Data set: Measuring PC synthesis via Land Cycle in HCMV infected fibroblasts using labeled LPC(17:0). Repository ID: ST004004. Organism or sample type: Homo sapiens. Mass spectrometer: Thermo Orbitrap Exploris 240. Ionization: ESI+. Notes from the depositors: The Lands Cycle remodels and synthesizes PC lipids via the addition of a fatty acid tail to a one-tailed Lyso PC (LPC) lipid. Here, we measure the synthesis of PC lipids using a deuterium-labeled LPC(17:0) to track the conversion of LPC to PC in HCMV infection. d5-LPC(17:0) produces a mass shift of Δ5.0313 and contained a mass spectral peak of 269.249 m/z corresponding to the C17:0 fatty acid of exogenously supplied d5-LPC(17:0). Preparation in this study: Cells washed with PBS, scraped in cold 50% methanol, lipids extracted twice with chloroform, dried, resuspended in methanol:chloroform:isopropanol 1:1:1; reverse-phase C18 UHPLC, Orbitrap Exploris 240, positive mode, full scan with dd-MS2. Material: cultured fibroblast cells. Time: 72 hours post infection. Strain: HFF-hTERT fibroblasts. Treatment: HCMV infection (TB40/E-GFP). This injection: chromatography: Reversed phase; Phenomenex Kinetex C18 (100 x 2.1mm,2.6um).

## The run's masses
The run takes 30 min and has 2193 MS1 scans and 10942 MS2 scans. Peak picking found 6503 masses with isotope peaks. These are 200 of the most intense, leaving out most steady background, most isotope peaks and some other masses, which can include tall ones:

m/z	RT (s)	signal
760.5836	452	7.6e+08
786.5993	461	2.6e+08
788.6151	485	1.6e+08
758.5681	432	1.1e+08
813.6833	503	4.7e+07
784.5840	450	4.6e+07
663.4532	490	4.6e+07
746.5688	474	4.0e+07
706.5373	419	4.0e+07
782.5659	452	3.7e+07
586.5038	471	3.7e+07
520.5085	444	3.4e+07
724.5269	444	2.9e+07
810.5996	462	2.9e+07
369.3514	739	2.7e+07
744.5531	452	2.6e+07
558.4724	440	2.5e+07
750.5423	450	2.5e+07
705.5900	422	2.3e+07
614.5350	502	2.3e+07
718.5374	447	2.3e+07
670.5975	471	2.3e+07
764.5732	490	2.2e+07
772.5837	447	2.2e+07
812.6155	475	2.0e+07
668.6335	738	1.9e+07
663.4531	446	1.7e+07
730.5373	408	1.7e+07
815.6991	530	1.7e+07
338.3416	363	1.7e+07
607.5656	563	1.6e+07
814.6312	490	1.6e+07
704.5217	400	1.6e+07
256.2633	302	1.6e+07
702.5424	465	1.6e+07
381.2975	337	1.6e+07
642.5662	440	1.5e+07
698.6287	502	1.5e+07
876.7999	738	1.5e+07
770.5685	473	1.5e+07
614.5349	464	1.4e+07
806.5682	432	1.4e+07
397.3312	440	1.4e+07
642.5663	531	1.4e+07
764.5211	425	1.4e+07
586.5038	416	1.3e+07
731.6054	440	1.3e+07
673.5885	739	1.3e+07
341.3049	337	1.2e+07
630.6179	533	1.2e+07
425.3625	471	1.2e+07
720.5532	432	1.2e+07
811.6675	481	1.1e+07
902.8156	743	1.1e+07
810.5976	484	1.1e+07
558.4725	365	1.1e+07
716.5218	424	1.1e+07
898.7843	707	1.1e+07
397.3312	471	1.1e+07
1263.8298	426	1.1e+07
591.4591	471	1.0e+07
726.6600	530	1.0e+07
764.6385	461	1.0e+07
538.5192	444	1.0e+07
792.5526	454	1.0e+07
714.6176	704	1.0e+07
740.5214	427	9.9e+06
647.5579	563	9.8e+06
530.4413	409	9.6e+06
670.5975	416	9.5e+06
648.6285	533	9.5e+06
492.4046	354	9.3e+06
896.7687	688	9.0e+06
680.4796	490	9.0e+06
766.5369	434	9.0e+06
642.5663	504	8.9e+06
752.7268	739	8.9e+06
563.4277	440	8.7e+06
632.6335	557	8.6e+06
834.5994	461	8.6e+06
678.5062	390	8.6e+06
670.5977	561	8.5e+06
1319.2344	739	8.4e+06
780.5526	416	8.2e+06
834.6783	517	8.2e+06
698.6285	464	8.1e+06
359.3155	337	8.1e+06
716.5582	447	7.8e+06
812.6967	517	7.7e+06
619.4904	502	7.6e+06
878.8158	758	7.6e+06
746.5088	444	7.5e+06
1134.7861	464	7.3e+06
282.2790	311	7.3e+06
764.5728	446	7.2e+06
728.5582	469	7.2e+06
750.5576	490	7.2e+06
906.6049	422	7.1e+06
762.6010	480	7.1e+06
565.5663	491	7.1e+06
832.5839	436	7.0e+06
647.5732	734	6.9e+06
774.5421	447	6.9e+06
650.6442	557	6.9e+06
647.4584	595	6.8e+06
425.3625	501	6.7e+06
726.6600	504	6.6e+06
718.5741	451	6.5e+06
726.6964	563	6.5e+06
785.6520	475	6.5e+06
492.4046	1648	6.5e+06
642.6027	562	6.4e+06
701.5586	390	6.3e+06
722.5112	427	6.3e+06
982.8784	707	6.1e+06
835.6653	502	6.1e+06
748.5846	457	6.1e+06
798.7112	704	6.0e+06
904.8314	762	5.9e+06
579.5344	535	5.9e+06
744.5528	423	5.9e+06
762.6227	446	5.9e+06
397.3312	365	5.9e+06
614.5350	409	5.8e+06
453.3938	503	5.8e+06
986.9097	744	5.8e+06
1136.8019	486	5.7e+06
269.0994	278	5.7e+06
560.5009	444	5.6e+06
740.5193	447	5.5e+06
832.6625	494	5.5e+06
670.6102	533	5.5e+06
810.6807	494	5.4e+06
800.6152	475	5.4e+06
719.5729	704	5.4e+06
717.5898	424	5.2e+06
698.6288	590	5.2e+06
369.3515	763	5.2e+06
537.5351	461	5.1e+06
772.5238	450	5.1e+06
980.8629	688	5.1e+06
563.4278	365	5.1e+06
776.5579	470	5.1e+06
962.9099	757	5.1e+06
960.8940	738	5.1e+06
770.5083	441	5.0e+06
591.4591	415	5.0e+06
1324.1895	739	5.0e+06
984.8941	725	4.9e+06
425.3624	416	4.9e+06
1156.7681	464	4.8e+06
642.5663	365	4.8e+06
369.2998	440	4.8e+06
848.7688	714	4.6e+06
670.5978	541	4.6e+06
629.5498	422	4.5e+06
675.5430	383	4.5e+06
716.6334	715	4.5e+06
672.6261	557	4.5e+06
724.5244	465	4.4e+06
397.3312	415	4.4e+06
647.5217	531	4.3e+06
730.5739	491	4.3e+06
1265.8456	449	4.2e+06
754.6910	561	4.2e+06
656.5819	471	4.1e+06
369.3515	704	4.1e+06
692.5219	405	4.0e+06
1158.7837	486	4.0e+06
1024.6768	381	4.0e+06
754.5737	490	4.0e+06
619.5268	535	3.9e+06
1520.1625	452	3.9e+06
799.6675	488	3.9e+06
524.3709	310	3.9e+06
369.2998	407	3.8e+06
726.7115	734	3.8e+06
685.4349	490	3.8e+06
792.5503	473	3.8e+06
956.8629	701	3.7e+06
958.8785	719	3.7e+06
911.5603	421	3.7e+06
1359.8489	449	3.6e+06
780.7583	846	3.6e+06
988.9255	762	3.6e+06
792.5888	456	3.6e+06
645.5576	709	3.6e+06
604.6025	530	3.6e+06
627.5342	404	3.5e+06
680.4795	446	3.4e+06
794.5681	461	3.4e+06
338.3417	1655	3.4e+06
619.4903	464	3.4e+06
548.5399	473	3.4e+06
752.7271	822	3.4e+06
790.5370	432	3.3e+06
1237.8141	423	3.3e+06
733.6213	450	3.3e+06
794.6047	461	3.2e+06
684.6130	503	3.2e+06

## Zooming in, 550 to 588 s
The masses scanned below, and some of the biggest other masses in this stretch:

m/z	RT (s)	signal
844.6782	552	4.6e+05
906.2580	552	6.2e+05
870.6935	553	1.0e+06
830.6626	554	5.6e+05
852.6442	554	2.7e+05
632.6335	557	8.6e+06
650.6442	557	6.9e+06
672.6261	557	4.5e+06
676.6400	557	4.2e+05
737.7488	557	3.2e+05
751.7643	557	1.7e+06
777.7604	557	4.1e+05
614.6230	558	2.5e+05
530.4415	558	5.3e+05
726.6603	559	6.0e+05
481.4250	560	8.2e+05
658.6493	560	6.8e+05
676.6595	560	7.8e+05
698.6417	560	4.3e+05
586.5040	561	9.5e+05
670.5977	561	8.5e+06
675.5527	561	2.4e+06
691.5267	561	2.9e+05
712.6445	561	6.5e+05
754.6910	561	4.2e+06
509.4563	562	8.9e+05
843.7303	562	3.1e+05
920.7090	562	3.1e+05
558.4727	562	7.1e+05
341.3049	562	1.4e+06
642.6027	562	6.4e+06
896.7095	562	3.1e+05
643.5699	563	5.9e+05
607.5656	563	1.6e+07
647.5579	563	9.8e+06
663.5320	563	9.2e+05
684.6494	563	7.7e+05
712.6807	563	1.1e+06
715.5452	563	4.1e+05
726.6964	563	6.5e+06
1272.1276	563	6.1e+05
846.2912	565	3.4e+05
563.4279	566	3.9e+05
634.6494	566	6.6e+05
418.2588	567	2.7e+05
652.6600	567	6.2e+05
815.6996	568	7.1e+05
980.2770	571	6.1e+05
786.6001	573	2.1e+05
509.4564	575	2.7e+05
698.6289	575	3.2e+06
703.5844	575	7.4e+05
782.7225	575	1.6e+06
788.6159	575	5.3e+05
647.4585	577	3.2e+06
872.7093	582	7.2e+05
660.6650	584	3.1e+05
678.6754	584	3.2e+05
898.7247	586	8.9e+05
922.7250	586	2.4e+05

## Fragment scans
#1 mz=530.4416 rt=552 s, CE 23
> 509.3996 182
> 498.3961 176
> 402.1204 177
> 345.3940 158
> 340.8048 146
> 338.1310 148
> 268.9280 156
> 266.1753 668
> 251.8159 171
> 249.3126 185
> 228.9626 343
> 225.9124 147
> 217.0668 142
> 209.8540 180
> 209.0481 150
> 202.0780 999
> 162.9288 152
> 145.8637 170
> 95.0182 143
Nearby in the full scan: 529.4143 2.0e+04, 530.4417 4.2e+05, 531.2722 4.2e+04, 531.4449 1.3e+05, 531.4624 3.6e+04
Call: Best ion formula, uncertain: C30H60NO6+. This scan alone may not settle the call. Much of the strong signal is not assigned to this ion.

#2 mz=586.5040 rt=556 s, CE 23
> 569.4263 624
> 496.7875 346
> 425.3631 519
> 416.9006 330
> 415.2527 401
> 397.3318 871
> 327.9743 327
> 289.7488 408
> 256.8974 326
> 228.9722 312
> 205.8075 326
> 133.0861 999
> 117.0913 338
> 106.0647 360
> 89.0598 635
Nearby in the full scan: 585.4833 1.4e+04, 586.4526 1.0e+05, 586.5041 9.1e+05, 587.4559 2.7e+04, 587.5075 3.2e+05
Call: Best ion formula, uncertain: C34H68NO6+.
Assigned peaks:
- 117.0913: C6H13O2+
- 397.3318: C24H45O4+
- 425.3631: C26H49O4+

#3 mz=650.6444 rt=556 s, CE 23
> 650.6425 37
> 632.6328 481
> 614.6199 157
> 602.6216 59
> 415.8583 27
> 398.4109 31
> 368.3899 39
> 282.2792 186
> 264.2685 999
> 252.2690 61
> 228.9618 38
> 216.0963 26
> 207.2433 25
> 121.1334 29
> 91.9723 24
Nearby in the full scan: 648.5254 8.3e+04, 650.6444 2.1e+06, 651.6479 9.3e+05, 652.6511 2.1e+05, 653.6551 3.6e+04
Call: [M+H]+ of Cer 18:1;O2/24:0, C42H83NO3 (rule-based lipid annotation).
Assigned peaks:
- 252.2690: C17H34N+
- 264.2685: C18H34N+
- 282.2792: C18H36NO+
- 602.6216: C41H80NO+ loss of CH4O2
- 632.6328: C42H82NO2+ loss of H2O
- 650.6425: precursor

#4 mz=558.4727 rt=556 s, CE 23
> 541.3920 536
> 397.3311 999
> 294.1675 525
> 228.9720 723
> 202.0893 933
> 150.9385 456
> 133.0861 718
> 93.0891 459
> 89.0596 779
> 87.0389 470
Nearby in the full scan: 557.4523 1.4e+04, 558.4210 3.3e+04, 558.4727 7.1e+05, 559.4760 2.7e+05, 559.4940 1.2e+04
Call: Likely formula C32H60O6 ([M+NH4]+, ion C32H64NO6+). Much of the strong signal is not assigned to this ion.

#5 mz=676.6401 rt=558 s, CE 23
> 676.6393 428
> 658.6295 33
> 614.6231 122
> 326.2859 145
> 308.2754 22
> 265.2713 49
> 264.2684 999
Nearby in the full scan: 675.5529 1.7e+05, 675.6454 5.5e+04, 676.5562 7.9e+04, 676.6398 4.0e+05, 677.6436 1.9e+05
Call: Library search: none. Ranked ion formulas (unconfirmed): C47H82NO+ 0.56. Top candidate: [M+H]+ of C47H81NO.

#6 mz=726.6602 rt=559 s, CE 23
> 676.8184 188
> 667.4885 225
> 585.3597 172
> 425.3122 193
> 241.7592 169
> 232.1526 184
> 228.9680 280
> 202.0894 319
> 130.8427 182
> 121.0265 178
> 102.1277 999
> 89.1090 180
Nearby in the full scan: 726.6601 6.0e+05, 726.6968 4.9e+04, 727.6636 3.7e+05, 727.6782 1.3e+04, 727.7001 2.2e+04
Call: Best ion formula, uncertain: C44H88NO6+. This scan alone may not settle the call.

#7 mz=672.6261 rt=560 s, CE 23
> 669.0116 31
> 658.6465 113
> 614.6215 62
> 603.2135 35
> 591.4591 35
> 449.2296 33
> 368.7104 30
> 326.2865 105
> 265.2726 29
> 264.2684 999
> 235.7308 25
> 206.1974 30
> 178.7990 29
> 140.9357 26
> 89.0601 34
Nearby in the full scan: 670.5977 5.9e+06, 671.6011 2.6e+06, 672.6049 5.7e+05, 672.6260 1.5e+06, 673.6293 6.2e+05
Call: Elutes with scan 3, and the two masses fit one molecule, C42H83NO3, as [M+H]+ there and [M+Na]+ here. Tentatively the lipid Cer 42:1;O2 (C42H83NO3, [M+Na]+). Another ion of the same compound would help confirm this.
Assigned peaks:
- 264.2684: C18H34N+

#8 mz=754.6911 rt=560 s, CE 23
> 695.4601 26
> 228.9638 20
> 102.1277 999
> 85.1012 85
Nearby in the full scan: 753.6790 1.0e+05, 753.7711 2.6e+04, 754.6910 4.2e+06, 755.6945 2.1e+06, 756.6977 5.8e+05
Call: Best ion formula, uncertain: C46H92NO6+.
Assigned peaks:
- 85.1012: C6H13+

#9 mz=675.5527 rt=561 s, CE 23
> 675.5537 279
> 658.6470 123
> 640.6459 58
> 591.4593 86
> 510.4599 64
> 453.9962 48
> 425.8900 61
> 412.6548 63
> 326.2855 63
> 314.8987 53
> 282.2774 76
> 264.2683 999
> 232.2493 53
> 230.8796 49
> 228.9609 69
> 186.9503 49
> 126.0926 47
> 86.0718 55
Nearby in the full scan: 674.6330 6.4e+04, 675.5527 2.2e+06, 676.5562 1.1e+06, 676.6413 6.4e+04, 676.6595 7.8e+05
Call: Composition C40H76NaO6+; not identified further. Another ion of the same compound would help confirm this. Much of the strong signal is not assigned to this ion.

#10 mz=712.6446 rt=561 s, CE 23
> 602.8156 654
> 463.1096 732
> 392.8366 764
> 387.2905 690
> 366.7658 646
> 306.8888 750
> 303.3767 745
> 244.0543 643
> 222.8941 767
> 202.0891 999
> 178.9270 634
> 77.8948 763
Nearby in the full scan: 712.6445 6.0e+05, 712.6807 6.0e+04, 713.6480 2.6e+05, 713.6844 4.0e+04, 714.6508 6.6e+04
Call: Best ion formula, uncertain: C43H86NO6+. This scan alone may not settle the call. Much of the strong signal is not assigned to this ion.

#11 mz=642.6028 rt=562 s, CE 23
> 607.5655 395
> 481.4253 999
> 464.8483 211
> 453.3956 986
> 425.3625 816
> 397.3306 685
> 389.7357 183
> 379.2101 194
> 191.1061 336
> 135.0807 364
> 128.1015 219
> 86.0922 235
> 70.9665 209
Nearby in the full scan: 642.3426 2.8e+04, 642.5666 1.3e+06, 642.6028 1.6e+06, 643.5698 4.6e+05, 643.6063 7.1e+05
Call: Composition C39H80NO5+; not identified further. This scan alone may not settle the call. Much of the strong signal is not assigned to this ion.

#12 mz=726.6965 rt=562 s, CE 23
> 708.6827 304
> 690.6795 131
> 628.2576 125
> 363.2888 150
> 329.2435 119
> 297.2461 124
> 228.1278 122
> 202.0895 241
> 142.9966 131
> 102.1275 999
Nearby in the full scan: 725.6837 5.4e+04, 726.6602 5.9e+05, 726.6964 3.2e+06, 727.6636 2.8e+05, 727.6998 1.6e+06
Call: Best ion formula, uncertain: C45H92NO5+. This scan alone may not settle the call.

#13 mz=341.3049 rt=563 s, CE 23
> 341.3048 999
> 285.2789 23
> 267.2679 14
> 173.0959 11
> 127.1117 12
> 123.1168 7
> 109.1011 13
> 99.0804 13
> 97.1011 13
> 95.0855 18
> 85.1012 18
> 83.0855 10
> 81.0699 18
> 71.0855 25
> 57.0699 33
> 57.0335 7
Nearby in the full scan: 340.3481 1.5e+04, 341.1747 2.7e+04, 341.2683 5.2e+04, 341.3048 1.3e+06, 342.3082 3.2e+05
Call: Likely the lipid MG 18:0 (C21H42O4, [M+H-H2O]+).
Assigned peaks:
- 57.0335: C3H5O+
- 57.0699: C4H9+
- 71.0855: C5H11+
- 81.0699: C6H9+
- 83.0855: C6H11+
- 85.1012: C6H13+
- 95.0855: C7H11+
- 97.1011: C7H13+
- 99.0804: C6H11O+
- 109.1011: C8H13+
- 123.1168: C9H15+
- 127.1117: C8H15O+
- 267.2679: C18H35O+ loss of C3H6O2
- 285.2789: C18H37O2+ loss of C3H4O
- 341.3048: precursor

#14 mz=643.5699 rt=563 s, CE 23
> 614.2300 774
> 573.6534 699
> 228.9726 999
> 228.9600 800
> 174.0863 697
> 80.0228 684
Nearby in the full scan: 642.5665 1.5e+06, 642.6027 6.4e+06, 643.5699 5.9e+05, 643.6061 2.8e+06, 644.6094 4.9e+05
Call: Composition C38H76NO6+; not identified further. What was isolated is the M+1 isotope of that ion. The spectrum may be mixed.

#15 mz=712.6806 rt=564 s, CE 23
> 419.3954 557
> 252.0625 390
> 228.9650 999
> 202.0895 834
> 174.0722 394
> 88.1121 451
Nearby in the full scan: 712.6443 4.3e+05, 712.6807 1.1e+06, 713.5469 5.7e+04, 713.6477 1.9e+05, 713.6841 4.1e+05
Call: Best ion formula, uncertain: C44H90NO5+. This scan alone may not settle the call.

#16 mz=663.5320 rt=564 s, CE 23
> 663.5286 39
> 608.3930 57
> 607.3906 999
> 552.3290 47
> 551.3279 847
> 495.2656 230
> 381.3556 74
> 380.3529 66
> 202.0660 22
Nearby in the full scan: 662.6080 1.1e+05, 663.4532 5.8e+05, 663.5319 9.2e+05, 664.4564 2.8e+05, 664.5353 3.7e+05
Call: Appears at about the same time as scan 11, and the two masses fit one molecule, C39H76O5, as [M+NH4]+ there and [M+K]+ here. The ion is then C39H76KO5+.

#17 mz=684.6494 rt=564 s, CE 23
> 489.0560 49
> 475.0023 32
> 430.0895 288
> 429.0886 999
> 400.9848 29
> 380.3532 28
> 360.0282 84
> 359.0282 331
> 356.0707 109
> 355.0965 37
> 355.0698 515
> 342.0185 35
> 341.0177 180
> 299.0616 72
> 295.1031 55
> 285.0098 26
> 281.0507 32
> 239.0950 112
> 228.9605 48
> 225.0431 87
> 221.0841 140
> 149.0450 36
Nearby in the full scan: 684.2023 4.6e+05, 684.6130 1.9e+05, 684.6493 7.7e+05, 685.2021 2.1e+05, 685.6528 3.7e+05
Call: Best ion formula, uncertain: C42H86NO5+. The call may need more than this one scan. Much of the strong signal is not assigned to this ion. The spectrum may be mixed.

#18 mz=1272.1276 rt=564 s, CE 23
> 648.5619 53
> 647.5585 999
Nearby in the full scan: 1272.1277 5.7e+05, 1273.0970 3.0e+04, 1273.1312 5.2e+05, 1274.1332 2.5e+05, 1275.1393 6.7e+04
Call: Elutes with scan 11, and together they fit one molecule, C39H76O5, as [M+NH4]+ there and [2M+Na]+ here. The ion is then C78H152NaO10+.

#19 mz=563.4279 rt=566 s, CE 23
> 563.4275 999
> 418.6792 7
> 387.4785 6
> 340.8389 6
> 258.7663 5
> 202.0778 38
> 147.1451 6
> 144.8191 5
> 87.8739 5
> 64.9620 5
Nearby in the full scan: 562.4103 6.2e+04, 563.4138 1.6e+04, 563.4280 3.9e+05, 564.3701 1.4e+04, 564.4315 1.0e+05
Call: Composition C32H60NaO6+; not identified further. Another ion of the same compound would help confirm this.

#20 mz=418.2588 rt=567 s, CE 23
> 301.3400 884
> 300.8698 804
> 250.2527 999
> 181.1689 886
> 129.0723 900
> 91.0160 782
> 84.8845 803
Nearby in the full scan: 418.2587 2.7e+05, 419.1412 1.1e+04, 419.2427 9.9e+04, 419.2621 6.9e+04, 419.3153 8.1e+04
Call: Best ion formula, uncertain: C24H36NO5+. Another ion of the same compound would help confirm this. Much of the strong signal is not assigned to this ion.

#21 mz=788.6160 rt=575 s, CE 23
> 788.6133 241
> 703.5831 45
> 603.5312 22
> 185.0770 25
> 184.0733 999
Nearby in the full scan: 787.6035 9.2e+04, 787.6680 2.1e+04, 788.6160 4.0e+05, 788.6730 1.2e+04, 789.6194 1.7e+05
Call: PC 36:1, C44H86NO8P, [M+H]+; phosphatidylcholine by its class-specific fragments. Only the total of carbons and double bonds is known.
Assigned peaks:
- 184.0733: C5H15NO4P+
- 788.6133: precursor

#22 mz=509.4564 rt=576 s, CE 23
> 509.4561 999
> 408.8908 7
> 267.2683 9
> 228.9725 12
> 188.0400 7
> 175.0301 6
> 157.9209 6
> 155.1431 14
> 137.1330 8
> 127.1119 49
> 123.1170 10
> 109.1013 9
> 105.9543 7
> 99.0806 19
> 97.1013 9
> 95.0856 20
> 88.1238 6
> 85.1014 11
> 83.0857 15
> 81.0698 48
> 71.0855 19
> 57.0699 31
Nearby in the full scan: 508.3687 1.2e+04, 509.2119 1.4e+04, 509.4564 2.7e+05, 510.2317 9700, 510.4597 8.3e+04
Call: Best ion formula, uncertain: C32H61O4+.
Assigned peaks:
- 57.0699: C4H9+
- 71.0855: C5H11+
- 81.0698: C6H9+
- 83.0857: C6H11+
- 85.1014: C6H13+
- 95.0856: C7H11+
- 97.1013: C7H13+
- 99.0806: C6H11O+
- 109.1013: C8H13+
- 123.1170: C9H15+
- 127.1119: C8H15O+
- 137.1330: C10H17+
- 155.1431: C10H19O+
- 267.2683: C18H35O+
- 509.4561: precursor

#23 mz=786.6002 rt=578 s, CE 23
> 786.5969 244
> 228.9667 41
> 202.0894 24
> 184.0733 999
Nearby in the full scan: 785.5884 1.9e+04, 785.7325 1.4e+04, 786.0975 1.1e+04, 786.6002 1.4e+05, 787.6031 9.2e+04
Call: Fragments are those of a phosphatidylcholine. Mass fits PC 36:2, C44H84NO8P, as [M+H]+. Sum composition; the individual chains are not resolved.
Assigned peaks:
- 184.0733: C5H15NO4P+
- 786.5969: precursor

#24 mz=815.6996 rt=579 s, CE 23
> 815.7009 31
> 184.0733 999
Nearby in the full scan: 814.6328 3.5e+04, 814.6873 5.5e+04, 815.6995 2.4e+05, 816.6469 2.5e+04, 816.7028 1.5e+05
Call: [M+H]+ of SM 42:1;O2, C47H95N2O6P (rule-based lipid annotation).
Assigned peaks:
- 184.0733: C5H15NO4P+
- 815.7009: precursor

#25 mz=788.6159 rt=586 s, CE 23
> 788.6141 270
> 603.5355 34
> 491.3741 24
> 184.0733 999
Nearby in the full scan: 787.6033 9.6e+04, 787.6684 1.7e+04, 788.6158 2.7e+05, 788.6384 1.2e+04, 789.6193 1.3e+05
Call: [M+H]+ of PC 36:1, C44H86NO8P (rule-based lipid annotation). Sum composition; the individual chains are not resolved.
Assigned peaks:
- 184.0733: C5H15NO4P+
- 788.6141: precursor

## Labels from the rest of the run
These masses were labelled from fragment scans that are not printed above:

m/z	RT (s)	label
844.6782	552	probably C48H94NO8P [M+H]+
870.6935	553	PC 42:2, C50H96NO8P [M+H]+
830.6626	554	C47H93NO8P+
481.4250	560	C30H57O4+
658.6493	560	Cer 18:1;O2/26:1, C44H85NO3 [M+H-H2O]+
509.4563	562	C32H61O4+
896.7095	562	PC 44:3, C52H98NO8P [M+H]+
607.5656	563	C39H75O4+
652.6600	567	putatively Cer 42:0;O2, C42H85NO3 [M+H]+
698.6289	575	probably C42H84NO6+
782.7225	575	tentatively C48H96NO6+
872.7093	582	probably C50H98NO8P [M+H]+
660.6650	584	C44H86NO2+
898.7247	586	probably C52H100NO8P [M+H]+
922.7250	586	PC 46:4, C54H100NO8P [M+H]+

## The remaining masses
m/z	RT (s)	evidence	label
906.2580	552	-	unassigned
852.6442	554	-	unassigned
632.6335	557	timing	probably [M+H-H2O]+ of the molecule that gives 650.6442 (Cer 18:1;O2/24:0)
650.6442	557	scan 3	Cer 18:1;O2/24:0, C42H83NO3 [M+H]+
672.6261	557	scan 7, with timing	probably [M+Na]+ of the molecule that gives 650.6442 (Cer 18:1;O2/24:0)
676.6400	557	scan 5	unassigned
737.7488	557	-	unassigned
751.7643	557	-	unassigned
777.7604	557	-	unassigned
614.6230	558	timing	probably [M+H-2H2O]+ of the molecule that gives 650.6442 (Cer 18:1;O2/24:0)
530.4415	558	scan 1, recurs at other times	tentatively C30H60NO6+ (the spectrum may be mixed) (perhaps background, or a peak's tail)
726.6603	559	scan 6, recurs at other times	tentatively C44H88NO6+ (perhaps background, or a peak's tail)
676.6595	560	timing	probably [M+H]+ of the molecule that gives 658.6493 (Cer 18:1;O2/26:1)
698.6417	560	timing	probably [M+Na]+ of the molecule that gives 658.6493 (Cer 18:1;O2/26:1)
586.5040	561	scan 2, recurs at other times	tentatively C34H68NO6+ (perhaps background, or a peak's tail)
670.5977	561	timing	probably [M+NH4]+ of the molecule that gives 675.5527 (C40H76O6)
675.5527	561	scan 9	probably C40H76NaO6+ (the spectrum may be mixed), which with 670.5977 and 691.5267 fits [M+Na]+ of C40H76O6
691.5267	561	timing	probably [M+K]+ of the molecule that gives 675.5527 (C40H76O6)
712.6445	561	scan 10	tentatively C43H86NO6+ (the spectrum may be mixed)
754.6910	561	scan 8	tentatively C46H92NO6+
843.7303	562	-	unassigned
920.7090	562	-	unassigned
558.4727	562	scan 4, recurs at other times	probably C32H60O6 [M+NH4]+ (the spectrum may be mixed) (perhaps background, or a peak's tail)
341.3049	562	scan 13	likely MG 18:0, C21H42O4 [M+H-H2O]+
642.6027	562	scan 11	probably C39H80NO5+ (the spectrum may be mixed), which with 647.5579, 663.5320 and 1272.1276 fits [M+NH4]+ of C39H76O5
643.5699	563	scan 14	perhaps an isotope peak of C38H76NO6+
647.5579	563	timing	probably [M+Na]+ of the molecule that gives 642.6027 (C39H76O5)
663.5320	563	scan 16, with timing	probably [M+K]+ of the molecule that gives 642.6027 (C39H76O5)
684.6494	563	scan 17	tentatively C42H86NO5+ (the spectrum may be mixed)
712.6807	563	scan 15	tentatively C44H90NO5+
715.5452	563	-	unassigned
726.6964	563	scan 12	tentatively C45H92NO5+
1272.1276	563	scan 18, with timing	probably [2M+Na]+ of the molecule that gives 642.6027 (C39H76O5)
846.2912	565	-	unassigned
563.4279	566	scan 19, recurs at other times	probably C32H60NaO6+ (perhaps background, or a peak's tail)
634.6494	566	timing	probably [M+H-H2O]+ of the molecule that gives 652.6600 (putatively Cer 42:0;O2)
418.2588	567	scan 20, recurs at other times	tentatively C24H36NO5+ (the spectrum may be mixed) (perhaps background, or a peak's tail)
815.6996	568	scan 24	SM 42:1;O2, C47H95N2O6P [M+H]+
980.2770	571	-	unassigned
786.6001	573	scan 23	PC 36:2, C44H84NO8P [M+H]+
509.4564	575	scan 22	tentatively C32H61O4+
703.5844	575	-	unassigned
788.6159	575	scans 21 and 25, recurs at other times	PC 36:1, C44H86NO8P [M+H]+ (perhaps background, or a peak's tail)
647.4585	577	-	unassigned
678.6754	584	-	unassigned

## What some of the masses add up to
- At 557 s, 4 masses probably come from one molecule, Cer 18:1;O2/24:0 (C42H83NO3): 650.6442 [M+H]+, 672.6261 [M+Na]+, 632.6335 [M+H-H2O]+ and 614.6230 [M+H-2H2O]+.
- At 560 s, 3 masses probably come from one molecule, Cer 18:1;O2/26:1 (C44H85NO3): 658.6493 [M+H-H2O]+, 676.6595 [M+H]+ and 698.6417 [M+Na]+.
- At 561 s, 3 masses probably come from one molecule, C40H76O6: 675.5527 [M+Na]+, 670.5977 [M+NH4]+ and 691.5267 [M+K]+.
- At 562 s, 4 masses probably come from one molecule, C39H76O5: 642.6027 [M+NH4]+, 647.5579 [M+Na]+, 663.5320 [M+K]+ and 1272.1276 [2M+Na]+.
- At 567 s, 2 masses probably come from one molecule, putatively Cer 42:0;O2 (C42H85NO3): 652.6600 [M+H]+ and 634.6494 [M+H-H2O]+.